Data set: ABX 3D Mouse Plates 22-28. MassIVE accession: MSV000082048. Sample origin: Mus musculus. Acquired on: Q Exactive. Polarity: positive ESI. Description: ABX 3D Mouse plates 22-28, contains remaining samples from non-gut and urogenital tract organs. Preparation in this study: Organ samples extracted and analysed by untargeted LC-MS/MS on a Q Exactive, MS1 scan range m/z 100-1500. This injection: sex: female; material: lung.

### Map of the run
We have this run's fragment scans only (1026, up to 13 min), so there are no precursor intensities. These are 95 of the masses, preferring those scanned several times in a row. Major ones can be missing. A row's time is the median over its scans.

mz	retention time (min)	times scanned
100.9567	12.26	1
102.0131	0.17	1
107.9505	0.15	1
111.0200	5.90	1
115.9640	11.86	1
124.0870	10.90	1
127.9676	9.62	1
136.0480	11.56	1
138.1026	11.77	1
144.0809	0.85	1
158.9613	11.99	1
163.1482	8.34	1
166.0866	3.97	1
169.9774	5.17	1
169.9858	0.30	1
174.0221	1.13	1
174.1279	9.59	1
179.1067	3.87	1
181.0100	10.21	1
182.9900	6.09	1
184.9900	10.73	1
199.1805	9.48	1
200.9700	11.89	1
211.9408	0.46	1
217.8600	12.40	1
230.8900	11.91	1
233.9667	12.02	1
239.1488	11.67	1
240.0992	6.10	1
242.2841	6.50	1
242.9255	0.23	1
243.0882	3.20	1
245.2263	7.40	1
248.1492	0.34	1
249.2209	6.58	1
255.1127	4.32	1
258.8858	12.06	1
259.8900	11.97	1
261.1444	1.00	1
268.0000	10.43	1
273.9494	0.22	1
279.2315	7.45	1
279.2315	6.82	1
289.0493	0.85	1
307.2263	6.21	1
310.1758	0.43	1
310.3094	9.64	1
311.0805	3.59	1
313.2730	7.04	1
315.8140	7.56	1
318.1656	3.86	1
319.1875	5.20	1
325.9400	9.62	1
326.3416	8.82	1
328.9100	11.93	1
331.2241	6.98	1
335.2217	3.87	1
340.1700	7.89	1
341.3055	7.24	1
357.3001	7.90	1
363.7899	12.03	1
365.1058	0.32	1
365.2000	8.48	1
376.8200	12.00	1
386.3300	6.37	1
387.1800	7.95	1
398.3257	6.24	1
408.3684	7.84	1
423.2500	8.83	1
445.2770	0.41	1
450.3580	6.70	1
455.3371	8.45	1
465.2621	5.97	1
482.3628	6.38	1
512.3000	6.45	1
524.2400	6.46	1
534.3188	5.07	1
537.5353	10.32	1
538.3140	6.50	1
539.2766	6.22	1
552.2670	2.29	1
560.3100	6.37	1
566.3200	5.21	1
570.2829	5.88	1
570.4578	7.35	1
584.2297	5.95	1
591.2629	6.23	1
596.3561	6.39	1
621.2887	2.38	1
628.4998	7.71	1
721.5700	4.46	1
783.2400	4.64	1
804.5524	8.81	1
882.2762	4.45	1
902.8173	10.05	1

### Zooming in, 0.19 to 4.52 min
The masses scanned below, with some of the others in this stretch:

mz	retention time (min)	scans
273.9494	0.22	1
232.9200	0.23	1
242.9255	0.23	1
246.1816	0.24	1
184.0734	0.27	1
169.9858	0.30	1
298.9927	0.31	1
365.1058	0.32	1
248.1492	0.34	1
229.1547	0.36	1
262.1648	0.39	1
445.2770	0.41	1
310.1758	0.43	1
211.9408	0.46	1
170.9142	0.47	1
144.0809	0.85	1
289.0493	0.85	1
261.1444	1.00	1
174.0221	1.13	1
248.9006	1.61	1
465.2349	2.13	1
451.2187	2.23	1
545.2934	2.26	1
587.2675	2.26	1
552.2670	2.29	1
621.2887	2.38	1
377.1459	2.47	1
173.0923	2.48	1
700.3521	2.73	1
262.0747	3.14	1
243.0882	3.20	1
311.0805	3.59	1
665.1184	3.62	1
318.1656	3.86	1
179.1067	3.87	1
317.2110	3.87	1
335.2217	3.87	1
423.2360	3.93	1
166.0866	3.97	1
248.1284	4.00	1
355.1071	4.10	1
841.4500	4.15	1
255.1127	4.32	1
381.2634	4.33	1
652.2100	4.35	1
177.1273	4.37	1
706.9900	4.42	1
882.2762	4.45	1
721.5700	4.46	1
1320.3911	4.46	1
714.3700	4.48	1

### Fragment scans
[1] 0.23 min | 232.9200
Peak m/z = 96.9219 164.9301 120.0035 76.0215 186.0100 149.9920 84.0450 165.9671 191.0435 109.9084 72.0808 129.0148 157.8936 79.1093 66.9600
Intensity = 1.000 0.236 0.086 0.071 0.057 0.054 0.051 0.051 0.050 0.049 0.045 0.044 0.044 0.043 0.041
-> Reads as inorganic or metal-containing ion. A better scan would help confirm this. Confidence 0.78.

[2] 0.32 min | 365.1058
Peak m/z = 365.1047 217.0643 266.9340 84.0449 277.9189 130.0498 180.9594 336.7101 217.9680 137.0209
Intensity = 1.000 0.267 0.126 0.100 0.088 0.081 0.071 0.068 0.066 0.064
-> Ion formula probably C12H22NaO11+.

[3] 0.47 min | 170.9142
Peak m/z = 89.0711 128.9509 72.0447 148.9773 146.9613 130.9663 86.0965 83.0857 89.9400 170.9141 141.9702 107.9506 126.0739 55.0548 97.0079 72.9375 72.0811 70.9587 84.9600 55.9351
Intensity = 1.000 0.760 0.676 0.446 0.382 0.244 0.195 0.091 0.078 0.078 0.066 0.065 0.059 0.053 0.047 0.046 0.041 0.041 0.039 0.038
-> Reads as inorganic or metal-containing ion. Confidence 0.80.

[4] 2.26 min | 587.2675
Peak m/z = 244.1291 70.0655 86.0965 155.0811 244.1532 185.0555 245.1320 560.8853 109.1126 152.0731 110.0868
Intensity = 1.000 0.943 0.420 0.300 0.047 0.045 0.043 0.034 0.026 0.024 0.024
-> Ion formula probably C24H39N6O11+. Confidence 0.65.
Fragment ions:
  70.0655 C4H8N+
  86.0965 C5H12N+
  155.0811 C7H11N2O2+
  185.0555 C7H9N2O4+
  244.1291 C10H18N3O4+

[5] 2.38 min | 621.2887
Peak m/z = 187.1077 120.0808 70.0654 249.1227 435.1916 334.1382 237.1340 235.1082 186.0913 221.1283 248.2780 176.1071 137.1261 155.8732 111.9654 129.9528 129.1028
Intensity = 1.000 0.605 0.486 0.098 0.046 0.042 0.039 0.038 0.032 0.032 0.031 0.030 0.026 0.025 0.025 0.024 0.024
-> Ion formula probably C28H41N6O10+. Confidence 0.69.
Fragment ions:
  70.0654 C4H8N+
  120.0808 C8H10N+
  187.1077 C8H15N2O3+
  249.1227 C13H17N2O3+
  435.1916 C25H27N2O5+

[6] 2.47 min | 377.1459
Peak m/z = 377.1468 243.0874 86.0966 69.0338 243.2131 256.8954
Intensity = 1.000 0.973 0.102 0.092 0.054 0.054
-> [M+H]+ of C17H20N4O6; best candidate, uncertain: Riboflavin, Cc1cc2nc3c(=O)[nH]c(=O)nc-3n(CC(O)C(O)C(O)CO)c2cc1C. Confidence 0.68. Likely class: Pteridines and derivatives.
Candidates for C17H20N4O6 [M+H]+, with the chance of each:
  Riboflavin, Cc1cc2nc3c(=O)[nH]c(=O)nc-3n(CC(O)C(O)C(O)CO)c2cc1C 0.68
  Cc1ccc2c(nc3c(=O)[nH]c(=O)nc-3n2CC(O)C(O)C(O)CO)c1C 0.08
  something else 0.24
Fragment ions:
  69.0338 C4H5O+
  86.0966 C5H12N+
  377.1468 C17H21N4O6+ (precursor)

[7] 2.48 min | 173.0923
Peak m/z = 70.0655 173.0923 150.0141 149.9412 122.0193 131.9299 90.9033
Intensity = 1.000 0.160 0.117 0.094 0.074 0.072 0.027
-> [M+H]+ of C7H12N2O3; a weak lead is H-pro-gly-oh, O=C(O)CNC(=O)C1CCCN1 or something close to it. Confidence 0.62.
Fragment ions:
  70.0655 C4H8N+
  173.0923 C7H13N2O3+ (precursor)

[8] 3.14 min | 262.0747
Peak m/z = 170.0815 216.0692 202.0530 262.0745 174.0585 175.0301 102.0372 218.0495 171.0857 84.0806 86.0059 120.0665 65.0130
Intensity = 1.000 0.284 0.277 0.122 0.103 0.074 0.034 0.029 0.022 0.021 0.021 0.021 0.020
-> Ion formula probably C10H16NO5S+. Confidence 0.75. Likely class: Carboxylic acids and derivatives.
Fragment ions:
  170.0815 C8H12NO3+ (loss of C2H4O2S)
  174.0585 C7H12NO2S+ (loss of C3H4O3)
  202.0530 C8H12NO3S+ (loss of C2H4O2)
  216.0692 C9H14NO3S+ (loss of CH2O2)
  262.0745 C10H16NO5S+ (precursor)

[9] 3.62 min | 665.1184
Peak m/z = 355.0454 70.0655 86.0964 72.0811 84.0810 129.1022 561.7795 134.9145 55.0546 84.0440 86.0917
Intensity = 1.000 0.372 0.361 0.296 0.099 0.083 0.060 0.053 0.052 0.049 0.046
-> Low-mass fragments fit 129.1022 C6H13N2O+, 86.0964 C5H12N+, 84.0810 C5H10N+, 72.0811 C4H10N+, 70.0655 C4H8N+, 55.0546 C4H7+.

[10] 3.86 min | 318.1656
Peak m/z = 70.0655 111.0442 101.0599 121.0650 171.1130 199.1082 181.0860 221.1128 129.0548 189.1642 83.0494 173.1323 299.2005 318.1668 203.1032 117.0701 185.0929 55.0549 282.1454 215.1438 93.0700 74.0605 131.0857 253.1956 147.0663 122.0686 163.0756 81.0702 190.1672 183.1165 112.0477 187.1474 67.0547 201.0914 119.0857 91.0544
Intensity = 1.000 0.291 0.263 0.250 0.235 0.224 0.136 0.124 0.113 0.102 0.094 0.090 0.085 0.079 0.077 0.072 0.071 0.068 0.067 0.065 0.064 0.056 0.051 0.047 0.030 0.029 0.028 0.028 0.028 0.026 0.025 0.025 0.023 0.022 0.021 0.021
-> [M+H]+ of C13H23N3O6; a weak lead is Pro-Thr-Thr, CC(O)C(NC(=O)C(NC(=O)C1CCCN1)C(C)O)C(=O)O or something close to it. Confidence 0.66.
Fragment ions:
  55.0549 C4H7+
  70.0655 C4H8N+
  74.0605 C3H8NO+
  83.0494 C5H7O+
  93.0700 C7H9+
  101.0599 C5H9O2+
  111.0442 C6H7O2+
  117.0701 C9H9+
  121.0650 C8H9O+
  129.0548 C6H9O3+
  131.0857 C10H11+
  171.1130 C8H15N2O2+
  181.0860 C10H13O3+
  185.0929 C8H13N2O3+
  199.1082 C9H15N2O3+
  203.1032 C8H15N2O4+
  221.1128 C8H17N2O5+ (loss of C5H7NO)
  282.1454 C13H20N3O4+ (loss of 2 H2O)
  318.1668 C13H24N3O6+ (precursor)

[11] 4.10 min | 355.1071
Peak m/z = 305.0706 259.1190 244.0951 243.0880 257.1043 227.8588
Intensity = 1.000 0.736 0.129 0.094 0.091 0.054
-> C14H19N4O5S+; most likely C14H18N4O5S as [M+H]+. No structure assigned. A better scan would help confirm this. Confidence 0.88.
Fragment ions:
  243.0880 C12H11N4O2+
  244.0951 C12H12N4O2+•
  257.1043 C13H13N4O2+
  259.1190 C13H15N4O2+ (loss of CH4O3S)
  305.0706 C13H13N4O3S+

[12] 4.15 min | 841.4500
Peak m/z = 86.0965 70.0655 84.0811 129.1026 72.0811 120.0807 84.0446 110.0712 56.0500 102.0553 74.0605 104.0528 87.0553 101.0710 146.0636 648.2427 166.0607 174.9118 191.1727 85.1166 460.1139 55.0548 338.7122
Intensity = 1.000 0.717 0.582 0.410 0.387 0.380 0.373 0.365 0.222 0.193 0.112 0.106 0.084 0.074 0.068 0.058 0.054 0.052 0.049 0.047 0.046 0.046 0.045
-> Low-mass fragments fit 129.1026 C6H13N2O+, 120.0807 C8H10N+, 110.0712 C5H8N3+, 102.0553 C4H8NO2+, 101.0710 C4H9N2O+, 87.0553 C3H7N2O+, 86.0965 C5H12N+, 84.0811 C5H10N+, 84.0446 C4H6NO+, 74.0605 C3H8NO+, 72.0811 C4H10N+, 70.0655 C4H8N+, 56.0500 C3H6N+.

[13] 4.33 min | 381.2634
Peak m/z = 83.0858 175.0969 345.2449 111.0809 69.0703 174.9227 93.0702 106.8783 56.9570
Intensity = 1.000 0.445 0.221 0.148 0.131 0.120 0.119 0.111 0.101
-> Ion formula probably C22H37O5+. Confidence 0.72.
Candidates for C22H36O5 [M+H]+, with the chance of each:
  CC(C)C(CC=C1CC(CO)(COC(=O)C2CCCCC2)OC1=O)C(C)C 0.10
  Phanerosporic acid, CC(O)CCCCCCCCCCCCCc1cc(O)cc(O)c1C(=O)O 0.05
  something else 0.85
Fragment ions:
  69.0703 C5H9+
  83.0858 C6H11+
  93.0702 C7H9+
  111.0809 C7H11O+
  175.0969 C8H15O4+

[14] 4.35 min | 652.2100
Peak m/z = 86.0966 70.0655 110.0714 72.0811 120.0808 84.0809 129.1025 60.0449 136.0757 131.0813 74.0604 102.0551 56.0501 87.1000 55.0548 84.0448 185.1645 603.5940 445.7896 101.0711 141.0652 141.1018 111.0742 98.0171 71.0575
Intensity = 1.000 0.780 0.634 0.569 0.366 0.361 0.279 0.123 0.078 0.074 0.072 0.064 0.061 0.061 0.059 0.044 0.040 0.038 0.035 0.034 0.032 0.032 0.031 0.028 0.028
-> Low-mass fragments fit 136.0757 C8H10NO+, 131.0813 C5H11N2O2+, 129.1025 C6H13N2O+, 120.0808 C8H10N+, 110.0714 C5H8N3+, 102.0551 C4H8NO2+, 86.0966 C5H12N+, 84.0809 C5H10N+, 74.0604 C3H8NO+, 72.0811 C4H10N+, 70.0655 C4H8N+, 60.0449 C2H6NO+, 56.0501 C3H6N+, 55.0548 C4H7+.

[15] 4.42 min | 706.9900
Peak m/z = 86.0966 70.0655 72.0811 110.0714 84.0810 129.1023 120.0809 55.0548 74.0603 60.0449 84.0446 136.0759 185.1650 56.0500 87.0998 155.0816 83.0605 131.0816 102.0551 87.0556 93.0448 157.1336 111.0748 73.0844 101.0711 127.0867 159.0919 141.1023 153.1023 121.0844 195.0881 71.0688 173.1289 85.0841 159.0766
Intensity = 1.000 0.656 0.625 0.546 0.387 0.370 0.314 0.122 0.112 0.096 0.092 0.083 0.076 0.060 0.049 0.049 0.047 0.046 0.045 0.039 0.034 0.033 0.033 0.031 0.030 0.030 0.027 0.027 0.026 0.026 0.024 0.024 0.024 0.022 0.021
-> Low-mass fragments fit 136.0759 C8H10NO+, 129.1023 C6H13N2O+, 120.0809 C8H10N+, 110.0714 C5H8N3+, 86.0966 C5H12N+, 84.0810 C5H10N+, 84.0446 C4H6NO+, 74.0603 C3H8NO+, 72.0811 C4H10N+, 70.0655 C4H8N+, 60.0449 C2H6NO+, 56.0500 C3H6N+, 55.0548 C4H7+.

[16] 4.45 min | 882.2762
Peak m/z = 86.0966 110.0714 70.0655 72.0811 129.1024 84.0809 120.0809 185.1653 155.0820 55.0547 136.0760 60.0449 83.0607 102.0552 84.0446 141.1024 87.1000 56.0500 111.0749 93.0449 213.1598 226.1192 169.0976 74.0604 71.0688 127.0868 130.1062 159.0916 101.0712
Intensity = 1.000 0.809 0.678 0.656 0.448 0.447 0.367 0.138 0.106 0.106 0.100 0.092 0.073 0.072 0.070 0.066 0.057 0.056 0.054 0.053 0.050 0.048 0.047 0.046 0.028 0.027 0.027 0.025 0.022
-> Low-mass fragments fit 155.0820 C7H11N2O2+, 141.1024 C7H13N2O+, 136.0760 C8H10NO+, 129.1024 C6H13N2O+, 120.0809 C8H10N+, 110.0714 C5H8N3+, 102.0552 C4H8NO2+, 93.0449 C5H5N2+, 86.0966 C5H12N+, 84.0809 C5H10N+, 84.0446 C4H6NO+, 83.0607 C4H7N2+, 72.0811 C4H10N+, 70.0655 C4H8N+, 60.0449 C2H6NO+, 56.0500 C3H6N+, 55.0547 C4H7+.

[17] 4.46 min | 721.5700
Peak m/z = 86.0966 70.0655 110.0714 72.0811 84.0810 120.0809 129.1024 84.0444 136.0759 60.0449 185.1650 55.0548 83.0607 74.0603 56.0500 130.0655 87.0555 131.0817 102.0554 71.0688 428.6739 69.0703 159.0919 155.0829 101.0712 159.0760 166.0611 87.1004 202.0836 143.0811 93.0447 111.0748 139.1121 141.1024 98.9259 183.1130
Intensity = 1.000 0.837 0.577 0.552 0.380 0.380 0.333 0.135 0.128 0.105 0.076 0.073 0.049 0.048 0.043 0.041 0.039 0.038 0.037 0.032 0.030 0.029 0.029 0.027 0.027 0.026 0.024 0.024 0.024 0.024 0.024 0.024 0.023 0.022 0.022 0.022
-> Low-mass fragments fit 136.0759 C8H10NO+, 129.1024 C6H13N2O+, 120.0809 C8H10N+, 110.0714 C5H8N3+, 86.0966 C5H12N+, 84.0810 C5H10N+, 84.0444 C4H6NO+, 72.0811 C4H10N+, 70.0655 C4H8N+, 60.0449 C2H6NO+, 55.0548 C4H7+.

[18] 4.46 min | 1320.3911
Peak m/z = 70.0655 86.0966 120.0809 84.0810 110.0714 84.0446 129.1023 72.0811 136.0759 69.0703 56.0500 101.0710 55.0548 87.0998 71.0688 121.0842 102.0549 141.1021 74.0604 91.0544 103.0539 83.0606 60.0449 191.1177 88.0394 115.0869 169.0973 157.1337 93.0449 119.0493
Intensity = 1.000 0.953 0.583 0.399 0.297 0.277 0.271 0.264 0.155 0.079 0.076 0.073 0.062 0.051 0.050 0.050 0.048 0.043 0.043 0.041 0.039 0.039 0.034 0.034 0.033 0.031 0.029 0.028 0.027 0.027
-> Low-mass fragments fit 136.0759 C8H10NO+, 129.1023 C6H13N2O+, 120.0809 C8H10N+, 110.0714 C5H8N3+, 101.0710 C4H9N2O+, 86.0966 C5H12N+, 84.0810 C5H10N+, 84.0446 C4H6NO+, 72.0811 C4H10N+, 70.0655 C4H8N+, 69.0703 C5H9+, 56.0500 C3H6N+, 55.0548 C4H7+.

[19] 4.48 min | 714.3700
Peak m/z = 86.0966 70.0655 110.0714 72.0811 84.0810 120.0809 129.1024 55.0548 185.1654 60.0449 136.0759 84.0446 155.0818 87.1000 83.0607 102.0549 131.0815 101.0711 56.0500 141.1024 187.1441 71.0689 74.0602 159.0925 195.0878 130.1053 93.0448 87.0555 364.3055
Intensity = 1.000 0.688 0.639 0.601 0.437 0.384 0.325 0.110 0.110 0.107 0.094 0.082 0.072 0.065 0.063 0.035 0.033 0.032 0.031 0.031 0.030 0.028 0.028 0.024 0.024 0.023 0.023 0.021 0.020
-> Low-mass fragments fit 155.0818 C7H11N2O2+, 136.0759 C8H10NO+, 129.1024 C6H13N2O+, 120.0809 C8H10N+, 110.0714 C5H8N3+, 86.0966 C5H12N+, 84.0810 C5H10N+, 84.0446 C4H6NO+, 83.0607 C4H7N2+, 72.0811 C4H10N+, 70.0655 C4H8N+, 60.0449 C2H6NO+, 55.0548 C4H7+.

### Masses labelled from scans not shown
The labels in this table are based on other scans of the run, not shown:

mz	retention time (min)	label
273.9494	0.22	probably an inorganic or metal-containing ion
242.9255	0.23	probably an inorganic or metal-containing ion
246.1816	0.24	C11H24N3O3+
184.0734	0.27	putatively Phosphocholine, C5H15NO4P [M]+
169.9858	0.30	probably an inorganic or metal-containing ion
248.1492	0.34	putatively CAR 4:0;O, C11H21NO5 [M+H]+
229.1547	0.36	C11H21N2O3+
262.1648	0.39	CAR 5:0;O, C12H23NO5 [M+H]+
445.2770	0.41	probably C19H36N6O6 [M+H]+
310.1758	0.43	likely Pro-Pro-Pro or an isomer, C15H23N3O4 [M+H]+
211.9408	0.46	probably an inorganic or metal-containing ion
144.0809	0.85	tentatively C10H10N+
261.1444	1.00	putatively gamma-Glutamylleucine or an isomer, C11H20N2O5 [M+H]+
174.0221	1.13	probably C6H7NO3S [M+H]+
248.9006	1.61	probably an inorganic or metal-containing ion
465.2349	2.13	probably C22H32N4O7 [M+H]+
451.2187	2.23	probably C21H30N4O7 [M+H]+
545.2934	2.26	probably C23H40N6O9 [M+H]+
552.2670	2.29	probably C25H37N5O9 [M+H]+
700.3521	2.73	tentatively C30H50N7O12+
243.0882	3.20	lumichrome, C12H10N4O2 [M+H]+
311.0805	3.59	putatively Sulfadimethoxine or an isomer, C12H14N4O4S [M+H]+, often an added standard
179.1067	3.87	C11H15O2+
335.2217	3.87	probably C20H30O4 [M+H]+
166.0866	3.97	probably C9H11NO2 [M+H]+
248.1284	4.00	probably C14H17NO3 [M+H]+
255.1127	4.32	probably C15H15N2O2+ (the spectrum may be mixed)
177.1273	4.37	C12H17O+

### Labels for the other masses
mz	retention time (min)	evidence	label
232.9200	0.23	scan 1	probably an inorganic or metal-containing ion
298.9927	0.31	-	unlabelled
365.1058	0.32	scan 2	tentatively C12H22NaO11+
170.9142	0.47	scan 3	probably an inorganic or metal-containing ion
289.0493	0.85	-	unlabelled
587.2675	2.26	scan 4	tentatively C24H39N6O11+
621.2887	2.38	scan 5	tentatively C28H41N6O10+
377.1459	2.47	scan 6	tentatively Riboflavin, C17H20N4O6 [M+H]+
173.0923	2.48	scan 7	tentatively H-pro-gly-oh or an isomer, C7H12N2O3 [M+H]+
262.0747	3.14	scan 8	tentatively C10H16NO5S+
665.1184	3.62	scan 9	unlabelled
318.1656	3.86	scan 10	tentatively Pro-Thr-Thr or an isomer, C13H23N3O6 [M+H]+
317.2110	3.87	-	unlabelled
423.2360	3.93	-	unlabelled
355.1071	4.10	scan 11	probably C14H18N4O5S [M+H]+
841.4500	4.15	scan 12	unlabelled
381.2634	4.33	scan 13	tentatively C22H37O5+
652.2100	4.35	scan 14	unlabelled
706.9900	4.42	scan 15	unlabelled
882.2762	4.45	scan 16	unlabelled
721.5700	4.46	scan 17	unlabelled
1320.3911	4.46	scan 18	unlabelled
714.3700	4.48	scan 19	unlabelled